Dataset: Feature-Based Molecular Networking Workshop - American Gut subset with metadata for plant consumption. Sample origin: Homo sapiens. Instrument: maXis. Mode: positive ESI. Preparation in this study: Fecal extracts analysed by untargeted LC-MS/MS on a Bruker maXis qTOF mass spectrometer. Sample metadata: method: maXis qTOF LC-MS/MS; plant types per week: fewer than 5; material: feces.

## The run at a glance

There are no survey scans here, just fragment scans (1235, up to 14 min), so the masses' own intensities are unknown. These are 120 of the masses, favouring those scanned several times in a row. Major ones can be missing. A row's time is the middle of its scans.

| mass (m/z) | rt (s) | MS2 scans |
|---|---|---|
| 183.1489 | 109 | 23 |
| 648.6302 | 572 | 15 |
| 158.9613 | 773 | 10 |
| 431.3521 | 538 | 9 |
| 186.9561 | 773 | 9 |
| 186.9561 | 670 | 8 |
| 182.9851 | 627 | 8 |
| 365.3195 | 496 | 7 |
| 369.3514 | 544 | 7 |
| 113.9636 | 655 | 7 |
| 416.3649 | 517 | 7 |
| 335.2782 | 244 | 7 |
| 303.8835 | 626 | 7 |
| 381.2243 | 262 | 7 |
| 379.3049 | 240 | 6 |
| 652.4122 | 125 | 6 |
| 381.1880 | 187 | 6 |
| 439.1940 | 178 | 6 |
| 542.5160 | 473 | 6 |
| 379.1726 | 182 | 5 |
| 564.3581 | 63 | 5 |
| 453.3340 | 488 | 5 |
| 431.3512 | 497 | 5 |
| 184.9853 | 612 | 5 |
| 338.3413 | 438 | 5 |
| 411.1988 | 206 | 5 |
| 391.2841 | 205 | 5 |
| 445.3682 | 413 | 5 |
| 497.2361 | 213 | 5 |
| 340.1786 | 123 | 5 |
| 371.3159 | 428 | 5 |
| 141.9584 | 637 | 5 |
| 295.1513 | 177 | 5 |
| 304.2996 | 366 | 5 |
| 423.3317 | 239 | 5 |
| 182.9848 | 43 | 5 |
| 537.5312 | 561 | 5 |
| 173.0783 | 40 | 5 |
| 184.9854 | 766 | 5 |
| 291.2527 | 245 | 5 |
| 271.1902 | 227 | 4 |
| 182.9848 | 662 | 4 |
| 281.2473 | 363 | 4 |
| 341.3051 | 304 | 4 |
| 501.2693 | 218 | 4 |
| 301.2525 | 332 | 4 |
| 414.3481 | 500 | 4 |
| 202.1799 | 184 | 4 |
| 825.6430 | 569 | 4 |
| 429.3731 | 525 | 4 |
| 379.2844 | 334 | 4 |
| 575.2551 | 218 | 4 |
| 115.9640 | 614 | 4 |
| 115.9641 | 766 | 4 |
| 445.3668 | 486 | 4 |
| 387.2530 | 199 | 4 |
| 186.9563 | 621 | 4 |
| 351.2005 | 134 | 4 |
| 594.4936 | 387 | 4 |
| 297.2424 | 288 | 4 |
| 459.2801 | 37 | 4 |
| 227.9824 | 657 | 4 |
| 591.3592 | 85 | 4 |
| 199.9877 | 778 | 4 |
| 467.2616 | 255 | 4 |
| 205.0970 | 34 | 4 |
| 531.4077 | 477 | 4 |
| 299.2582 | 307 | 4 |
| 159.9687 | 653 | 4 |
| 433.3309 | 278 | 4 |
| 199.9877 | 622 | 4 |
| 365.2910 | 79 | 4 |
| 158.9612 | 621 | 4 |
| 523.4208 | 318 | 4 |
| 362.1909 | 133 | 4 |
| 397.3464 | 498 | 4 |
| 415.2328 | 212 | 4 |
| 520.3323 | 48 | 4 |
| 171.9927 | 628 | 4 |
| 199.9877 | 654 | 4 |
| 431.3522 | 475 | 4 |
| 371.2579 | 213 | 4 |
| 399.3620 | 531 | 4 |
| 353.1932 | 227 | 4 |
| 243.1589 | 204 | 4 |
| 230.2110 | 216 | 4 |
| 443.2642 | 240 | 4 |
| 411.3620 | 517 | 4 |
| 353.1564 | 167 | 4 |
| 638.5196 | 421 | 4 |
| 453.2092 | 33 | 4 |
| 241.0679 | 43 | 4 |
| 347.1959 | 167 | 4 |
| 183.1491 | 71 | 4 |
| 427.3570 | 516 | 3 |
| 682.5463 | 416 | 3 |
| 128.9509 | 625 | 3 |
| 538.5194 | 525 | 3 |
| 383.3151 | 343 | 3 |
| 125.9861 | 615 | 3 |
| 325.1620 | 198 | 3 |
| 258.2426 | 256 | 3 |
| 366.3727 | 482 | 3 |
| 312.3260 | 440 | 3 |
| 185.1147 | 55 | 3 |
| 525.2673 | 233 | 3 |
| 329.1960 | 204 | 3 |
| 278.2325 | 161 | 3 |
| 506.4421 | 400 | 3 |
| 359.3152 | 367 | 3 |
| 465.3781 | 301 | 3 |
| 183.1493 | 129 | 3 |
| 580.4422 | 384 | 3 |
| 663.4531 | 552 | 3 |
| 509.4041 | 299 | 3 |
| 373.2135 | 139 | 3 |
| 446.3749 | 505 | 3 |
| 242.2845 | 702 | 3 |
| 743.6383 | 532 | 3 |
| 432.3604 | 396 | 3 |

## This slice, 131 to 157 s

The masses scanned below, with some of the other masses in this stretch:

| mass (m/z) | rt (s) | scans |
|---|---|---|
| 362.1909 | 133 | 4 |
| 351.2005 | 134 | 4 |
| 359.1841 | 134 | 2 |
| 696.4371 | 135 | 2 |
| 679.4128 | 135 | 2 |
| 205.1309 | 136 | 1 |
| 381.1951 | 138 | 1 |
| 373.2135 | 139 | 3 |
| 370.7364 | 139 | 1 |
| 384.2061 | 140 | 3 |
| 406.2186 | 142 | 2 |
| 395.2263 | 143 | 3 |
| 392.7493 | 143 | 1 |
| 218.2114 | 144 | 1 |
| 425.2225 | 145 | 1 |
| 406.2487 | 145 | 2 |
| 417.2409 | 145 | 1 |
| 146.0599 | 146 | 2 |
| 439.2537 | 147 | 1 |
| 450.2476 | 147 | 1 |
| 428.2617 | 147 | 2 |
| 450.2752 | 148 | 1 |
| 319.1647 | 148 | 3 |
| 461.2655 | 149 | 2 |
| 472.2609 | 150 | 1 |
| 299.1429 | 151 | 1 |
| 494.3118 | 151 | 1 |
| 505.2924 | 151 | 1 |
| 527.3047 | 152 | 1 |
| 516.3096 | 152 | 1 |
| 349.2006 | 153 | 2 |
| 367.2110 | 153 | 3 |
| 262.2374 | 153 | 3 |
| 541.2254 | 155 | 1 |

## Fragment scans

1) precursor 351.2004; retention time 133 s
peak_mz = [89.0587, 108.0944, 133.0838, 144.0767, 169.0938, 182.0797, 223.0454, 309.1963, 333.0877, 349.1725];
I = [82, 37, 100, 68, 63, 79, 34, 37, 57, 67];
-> Small ions: 144.0767 C5H10N3O2+. No confident formula. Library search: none.

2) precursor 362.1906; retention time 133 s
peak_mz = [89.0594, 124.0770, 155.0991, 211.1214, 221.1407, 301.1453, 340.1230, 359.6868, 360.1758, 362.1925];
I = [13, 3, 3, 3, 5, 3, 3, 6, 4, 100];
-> Small ions: 89.0594 C4H9O2+. Possible markers: 89.0594 (polyethylene glycol unit). No confident formula. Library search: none.

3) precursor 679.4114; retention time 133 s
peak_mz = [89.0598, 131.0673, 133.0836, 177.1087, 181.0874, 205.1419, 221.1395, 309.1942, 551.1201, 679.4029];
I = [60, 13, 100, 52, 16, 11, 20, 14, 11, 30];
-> Best ion formula, uncertain: C30H63O16+. A better scan would help confirm this. Much of the strong signal is not assigned to this ion.

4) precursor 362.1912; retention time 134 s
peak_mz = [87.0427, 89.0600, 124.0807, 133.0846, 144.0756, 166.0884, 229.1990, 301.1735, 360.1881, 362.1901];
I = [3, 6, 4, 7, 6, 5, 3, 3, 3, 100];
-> Small ions: 89.0600 C4H9O2+. Possible markers: 89.0600 (polyethylene glycol unit). No confident formula. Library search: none.

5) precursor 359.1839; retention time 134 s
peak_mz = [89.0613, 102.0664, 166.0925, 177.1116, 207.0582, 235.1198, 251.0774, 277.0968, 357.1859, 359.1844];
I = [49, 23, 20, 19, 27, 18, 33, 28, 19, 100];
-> Small ions: 102.0664 C3H8N3O+. No confident formula. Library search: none.

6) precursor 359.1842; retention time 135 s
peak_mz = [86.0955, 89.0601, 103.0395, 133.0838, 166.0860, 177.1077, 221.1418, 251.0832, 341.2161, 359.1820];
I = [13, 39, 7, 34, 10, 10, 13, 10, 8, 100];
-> Small ions: 103.0395 C4H7O3+, 89.0601 C4H9O2+. Possible markers: 89.0601 (polyethylene glycol unit). No confident formula. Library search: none.

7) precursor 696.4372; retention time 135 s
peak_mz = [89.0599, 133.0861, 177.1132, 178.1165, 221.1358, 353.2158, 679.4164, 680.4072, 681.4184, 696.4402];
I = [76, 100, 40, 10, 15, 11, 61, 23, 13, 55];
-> Best ion formula, uncertain: C30H66NO16+. A better scan would help confirm this.

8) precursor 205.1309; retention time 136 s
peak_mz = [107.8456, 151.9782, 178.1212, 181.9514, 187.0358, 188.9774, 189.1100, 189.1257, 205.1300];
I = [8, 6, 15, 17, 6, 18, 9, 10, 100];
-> Precursor loses HCN to 178.1212. Ion formula C10H18N2NaO+; adduct and structure open. This ion alone may not settle the call.

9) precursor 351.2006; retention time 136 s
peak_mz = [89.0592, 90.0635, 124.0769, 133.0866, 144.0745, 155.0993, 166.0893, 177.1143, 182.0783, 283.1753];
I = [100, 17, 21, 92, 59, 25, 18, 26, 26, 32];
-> Small ions: 89.0592 C4H9O2+. Possible markers: 89.0592 (polyethylene glycol unit). No confident formula. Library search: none.

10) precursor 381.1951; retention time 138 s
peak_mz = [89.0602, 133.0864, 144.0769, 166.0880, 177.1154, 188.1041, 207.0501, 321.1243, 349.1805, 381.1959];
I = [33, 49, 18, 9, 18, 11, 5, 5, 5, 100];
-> Small ions: 144.0769 C5H10N3O2+, 133.0864 C6H13O3+, 89.0602 C4H9O2+. Possible markers: 133.0864 (polyethylene glycol unit), 89.0602 (polyethylene glycol unit). No confident formula. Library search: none.

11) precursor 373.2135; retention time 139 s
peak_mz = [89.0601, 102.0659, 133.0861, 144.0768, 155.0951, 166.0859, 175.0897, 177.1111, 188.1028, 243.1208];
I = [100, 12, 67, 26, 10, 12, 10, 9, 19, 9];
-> Likely magnesium adduct ion: MgC11H33N4O8+.

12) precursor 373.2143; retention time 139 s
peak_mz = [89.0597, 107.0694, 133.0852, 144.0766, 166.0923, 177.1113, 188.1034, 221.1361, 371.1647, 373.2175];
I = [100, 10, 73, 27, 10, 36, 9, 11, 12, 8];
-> Likely magnesium adduct ion: MgC11H33N4O8+.

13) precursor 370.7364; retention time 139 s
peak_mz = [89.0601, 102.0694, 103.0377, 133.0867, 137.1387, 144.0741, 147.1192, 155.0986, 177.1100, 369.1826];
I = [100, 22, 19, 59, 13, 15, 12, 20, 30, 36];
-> Small ions: 89.0601 C4H9O2+. Possible markers: 89.0601 (polyethylene glycol unit). No confident formula. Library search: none.

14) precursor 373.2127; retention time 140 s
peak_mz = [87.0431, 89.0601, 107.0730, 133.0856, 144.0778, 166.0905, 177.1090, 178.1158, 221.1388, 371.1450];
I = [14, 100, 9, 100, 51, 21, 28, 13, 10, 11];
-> Likely magnesium adduct ion: MgC11H33N4O8+.

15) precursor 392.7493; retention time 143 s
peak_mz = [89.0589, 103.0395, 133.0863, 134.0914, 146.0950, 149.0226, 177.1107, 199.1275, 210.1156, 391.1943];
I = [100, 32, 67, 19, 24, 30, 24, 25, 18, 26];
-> Small ions: 133.0863 C6H13O3+, 103.0395 C4H7O3+. Possible markers: 133.0863 (polyethylene glycol unit). No confident formula. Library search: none.

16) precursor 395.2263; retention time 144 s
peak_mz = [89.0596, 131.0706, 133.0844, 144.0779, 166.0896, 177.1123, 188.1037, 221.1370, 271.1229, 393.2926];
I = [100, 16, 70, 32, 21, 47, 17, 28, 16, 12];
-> Small ions: 131.0706 C6H11O3+, 89.0596 C4H9O2+. Possible markers: 89.0596 (polyethylene glycol unit). No confident formula. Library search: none.

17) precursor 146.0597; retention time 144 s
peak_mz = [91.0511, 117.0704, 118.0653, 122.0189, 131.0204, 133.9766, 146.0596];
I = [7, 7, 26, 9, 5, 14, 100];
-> Precursor loses CO to 118.0653. Ion formula C9H8NO+; adduct and structure open.

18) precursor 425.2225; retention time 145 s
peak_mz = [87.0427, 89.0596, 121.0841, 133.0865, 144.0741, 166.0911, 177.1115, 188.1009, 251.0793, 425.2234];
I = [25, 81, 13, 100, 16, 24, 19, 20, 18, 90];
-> Small ions: 133.0865 C6H13O3+, 89.0596 C4H9O2+. Possible markers: 133.0865 (polyethylene glycol unit), 89.0596 (polyethylene glycol unit). No confident formula. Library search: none.

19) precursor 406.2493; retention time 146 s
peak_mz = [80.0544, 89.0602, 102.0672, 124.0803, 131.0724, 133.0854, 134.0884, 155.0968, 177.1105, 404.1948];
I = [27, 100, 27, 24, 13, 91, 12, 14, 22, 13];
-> Small ions: 89.0602 C4H9O2+. Possible markers: 89.0602 (polyethylene glycol unit). No confident formula. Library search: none.

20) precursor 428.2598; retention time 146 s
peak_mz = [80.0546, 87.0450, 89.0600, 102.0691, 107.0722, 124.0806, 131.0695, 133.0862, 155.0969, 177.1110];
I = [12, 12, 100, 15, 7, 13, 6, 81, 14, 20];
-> Small ions: 133.0862 C6H13O3+, 89.0600 C4H9O2+. Possible markers: 133.0862 (polyethylene glycol unit), 89.0600 (polyethylene glycol unit). No confident formula. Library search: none.

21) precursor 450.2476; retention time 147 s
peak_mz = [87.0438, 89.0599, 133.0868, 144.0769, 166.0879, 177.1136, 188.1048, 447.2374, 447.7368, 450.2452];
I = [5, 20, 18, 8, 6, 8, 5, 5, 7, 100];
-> Best ion formula, uncertain: C22H37NNaO7+. This ion alone may not settle the call.

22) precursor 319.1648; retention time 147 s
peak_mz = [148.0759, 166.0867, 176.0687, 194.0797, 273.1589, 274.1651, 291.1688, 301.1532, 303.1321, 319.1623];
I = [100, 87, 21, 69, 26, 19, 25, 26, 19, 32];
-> Precursor loses CH2O2 to 273.1589. Best ion formula, uncertain: C17H23N2O4+. A better scan would help confirm this.

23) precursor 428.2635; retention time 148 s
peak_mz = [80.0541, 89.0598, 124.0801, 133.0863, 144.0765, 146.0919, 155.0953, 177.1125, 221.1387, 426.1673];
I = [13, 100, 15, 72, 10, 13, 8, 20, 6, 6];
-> Assigned product ions: 133.0863 C6H13O3+, 89.0598 C4H9O2+. Ion formula C22H38NO7+; adduct and structure open.

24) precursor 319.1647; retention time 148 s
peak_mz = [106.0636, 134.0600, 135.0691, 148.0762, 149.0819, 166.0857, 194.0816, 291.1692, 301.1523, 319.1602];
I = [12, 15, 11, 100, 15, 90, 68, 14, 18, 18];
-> Precursor loses CO to 291.1692. Fragment formulas: 194.0816 C10H12NO3+, 166.0857 C9H12NO2+, 148.0762 C9H10NO+. Likely formula C17H22N2O4 ([M+H]+, ion C17H23N2O4+).

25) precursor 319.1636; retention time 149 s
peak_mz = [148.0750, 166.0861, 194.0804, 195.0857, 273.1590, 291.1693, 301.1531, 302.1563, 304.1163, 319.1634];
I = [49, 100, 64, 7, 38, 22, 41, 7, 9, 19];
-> Assigned ions: 194.0804 C10H12NO3+, 166.0861 C9H12NO2+. Likely formula C17H22N2O4 ([M+H]+, ion C17H23N2O4+).

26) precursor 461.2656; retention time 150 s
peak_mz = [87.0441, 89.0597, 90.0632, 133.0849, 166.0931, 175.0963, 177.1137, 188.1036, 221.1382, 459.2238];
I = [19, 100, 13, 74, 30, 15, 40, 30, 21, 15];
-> Small ions: 89.0597 C4H9O2+, 87.0441 C4H7O2+. Possible markers: 89.0597 (polyethylene glycol unit). No confident formula. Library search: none.

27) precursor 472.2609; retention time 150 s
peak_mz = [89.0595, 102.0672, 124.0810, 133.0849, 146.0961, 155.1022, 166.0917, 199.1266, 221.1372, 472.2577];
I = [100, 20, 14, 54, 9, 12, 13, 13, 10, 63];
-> Small ions: 146.0961 C10H12N+, 89.0595 C4H9O2+. Possible markers: 89.0595 (polyethylene glycol unit). No confident formula. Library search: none.

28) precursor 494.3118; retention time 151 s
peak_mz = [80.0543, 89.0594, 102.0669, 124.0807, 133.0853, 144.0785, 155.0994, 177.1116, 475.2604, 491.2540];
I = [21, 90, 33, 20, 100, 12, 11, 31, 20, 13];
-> Small ions: 89.0594 C4H9O2+. Possible markers: 89.0594 (polyethylene glycol unit). Candidate ion formulas, none certain: C27H44NO7+ 0.13. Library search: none.

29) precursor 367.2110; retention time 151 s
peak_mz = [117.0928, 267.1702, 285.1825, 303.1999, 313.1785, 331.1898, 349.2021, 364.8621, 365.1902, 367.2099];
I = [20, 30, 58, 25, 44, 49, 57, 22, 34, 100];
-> Precursor loses 2 H2O to 331.1898. Ion formula C20H31O6+; adduct and structure open.

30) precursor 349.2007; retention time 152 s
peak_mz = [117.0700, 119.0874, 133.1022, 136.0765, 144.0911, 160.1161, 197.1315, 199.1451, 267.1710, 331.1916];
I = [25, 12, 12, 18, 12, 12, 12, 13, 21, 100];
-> Precursor loses H2O to 331.1916. Assigned ions: 331.1916 C20H27O4+, 197.1315 C15H17+, 117.0700 C9H9+. Likely formula C20H28O5 ([M+H]+, ion C20H29O5+).
Ranked candidates for C20H28O5 [M+H]+: C=C1C(=O)OC2(C)CCC1CC(O)C1(C)CCC(O1)C(=C)CCC2=O 14% | CC1=CC2OC(=O)C(C)=C2CC(O)C(CO)=CCCC2(C)OC2CC1 4% | none of these 82%

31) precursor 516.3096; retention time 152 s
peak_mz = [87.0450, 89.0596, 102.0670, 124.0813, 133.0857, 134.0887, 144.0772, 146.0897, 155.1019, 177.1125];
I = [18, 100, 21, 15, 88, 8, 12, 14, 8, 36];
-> Small ions: 133.0857 C6H13O3+, 89.0596 C4H9O2+. Possible markers: 133.0857 (polyethylene glycol unit), 89.0596 (polyethylene glycol unit). No confident formula. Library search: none.

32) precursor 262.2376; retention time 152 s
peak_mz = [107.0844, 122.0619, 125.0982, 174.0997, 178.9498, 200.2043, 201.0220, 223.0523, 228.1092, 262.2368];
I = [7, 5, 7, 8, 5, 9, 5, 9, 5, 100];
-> Ion formula C14H32NO3+; adduct and structure open. A better scan would help confirm this.

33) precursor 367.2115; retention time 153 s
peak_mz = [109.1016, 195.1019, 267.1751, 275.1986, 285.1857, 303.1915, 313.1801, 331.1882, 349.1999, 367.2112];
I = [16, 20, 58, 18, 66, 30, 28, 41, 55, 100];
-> Peaks explained: 349.1999 C20H29O5+, 313.1801 C20H25O3+, 285.1857 C19H25O2+, 267.1751 C19H23O+. Ion formula C20H31O6+; adduct and structure open.

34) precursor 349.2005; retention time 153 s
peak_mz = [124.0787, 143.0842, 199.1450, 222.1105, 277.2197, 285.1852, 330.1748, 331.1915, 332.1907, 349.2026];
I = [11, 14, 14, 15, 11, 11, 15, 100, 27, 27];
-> Assigned ions: 331.1915 C20H27O4+, 285.1852 C19H25O2+. Ion formula C20H29O5+; adduct and structure open.

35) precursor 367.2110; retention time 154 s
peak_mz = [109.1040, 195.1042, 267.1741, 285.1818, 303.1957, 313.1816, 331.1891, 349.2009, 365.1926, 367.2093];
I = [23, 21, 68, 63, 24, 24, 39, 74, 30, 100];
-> Precursor loses H2O to 349.2009, 2 H2O to 331.1891, CH2O2 + H2O to 303.1957. Assigned product ions: 349.2009 C20H29O5+, 331.1891 C20H27O4+, 267.1741 C19H23O+. Likely formula C20H30O6 ([M+H]+, ion C20H31O6+).

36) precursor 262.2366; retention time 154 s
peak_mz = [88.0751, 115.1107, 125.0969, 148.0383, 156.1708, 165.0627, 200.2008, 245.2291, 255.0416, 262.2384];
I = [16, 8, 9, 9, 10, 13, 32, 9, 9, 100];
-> Best ion formula, uncertain: C14H32NO3+. A better scan would help confirm this.

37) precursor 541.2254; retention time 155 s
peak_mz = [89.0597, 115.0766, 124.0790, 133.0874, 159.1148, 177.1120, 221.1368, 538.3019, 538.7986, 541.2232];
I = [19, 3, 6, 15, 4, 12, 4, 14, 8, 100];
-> Small ions: 89.0597 C4H9O2+. Possible markers: 89.0597 (polyethylene glycol unit). No confident formula. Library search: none.

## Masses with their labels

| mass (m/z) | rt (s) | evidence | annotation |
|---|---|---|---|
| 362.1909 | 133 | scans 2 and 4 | unassigned |
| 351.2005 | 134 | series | likely a PEG-type polymer or detergent, in a series 44.026 Da apart in neutral mass |
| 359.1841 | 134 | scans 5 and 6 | unassigned |
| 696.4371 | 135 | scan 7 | tentatively C30H66NO16+ |
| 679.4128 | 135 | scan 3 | tentatively C30H63O16+ (the spectrum may be mixed) |
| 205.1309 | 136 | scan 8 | probably C10H18N2NaO+ |
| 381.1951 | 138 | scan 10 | unassigned |
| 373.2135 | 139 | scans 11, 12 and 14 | probably a magnesium adduct ion, in a PEG-type series, so probably a contaminant |
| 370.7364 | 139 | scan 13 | unassigned |
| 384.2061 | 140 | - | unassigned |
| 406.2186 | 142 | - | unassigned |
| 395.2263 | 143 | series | likely a PEG-type polymer or detergent, in a series 44.026 Da apart in neutral mass |
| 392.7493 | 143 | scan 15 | unassigned |
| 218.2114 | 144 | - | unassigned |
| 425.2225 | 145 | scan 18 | unassigned |
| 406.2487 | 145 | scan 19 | unassigned |
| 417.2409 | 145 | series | likely a PEG-type polymer or detergent, in a series 44.026 Da apart in neutral mass |
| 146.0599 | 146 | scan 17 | probably C9H8NO+ |
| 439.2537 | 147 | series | likely a PEG-type polymer or detergent, in a series 44.026 Da apart in neutral mass |
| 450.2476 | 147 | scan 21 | tentatively C22H37NNaO7+ |
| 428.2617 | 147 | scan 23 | C22H38NO7+ |
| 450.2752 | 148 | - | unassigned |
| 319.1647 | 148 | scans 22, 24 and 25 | probably C17H22N2O4 [M+H]+ |
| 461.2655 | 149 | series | likely a PEG-type polymer or detergent, in a series 44.026 Da apart in neutral mass |
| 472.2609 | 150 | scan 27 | unassigned |
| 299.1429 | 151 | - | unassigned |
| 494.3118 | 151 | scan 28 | unassigned |
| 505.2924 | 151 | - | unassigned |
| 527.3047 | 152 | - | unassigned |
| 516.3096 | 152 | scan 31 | unassigned |
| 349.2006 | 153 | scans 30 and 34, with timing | probably [M+H-H2O]+ of the molecule that gives 367.2110 (C20H30O6) |
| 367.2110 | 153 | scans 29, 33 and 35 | probably C20H30O6 [M+H]+ |
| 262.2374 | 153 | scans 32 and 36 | probably C14H32NO3+ |
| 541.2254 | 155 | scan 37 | unassigned |

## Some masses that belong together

- At 153 s, 2 masses probably come from one molecule, C20H30O6: 367.2110 [M+H]+ and 349.2006 [M+H-H2O]+.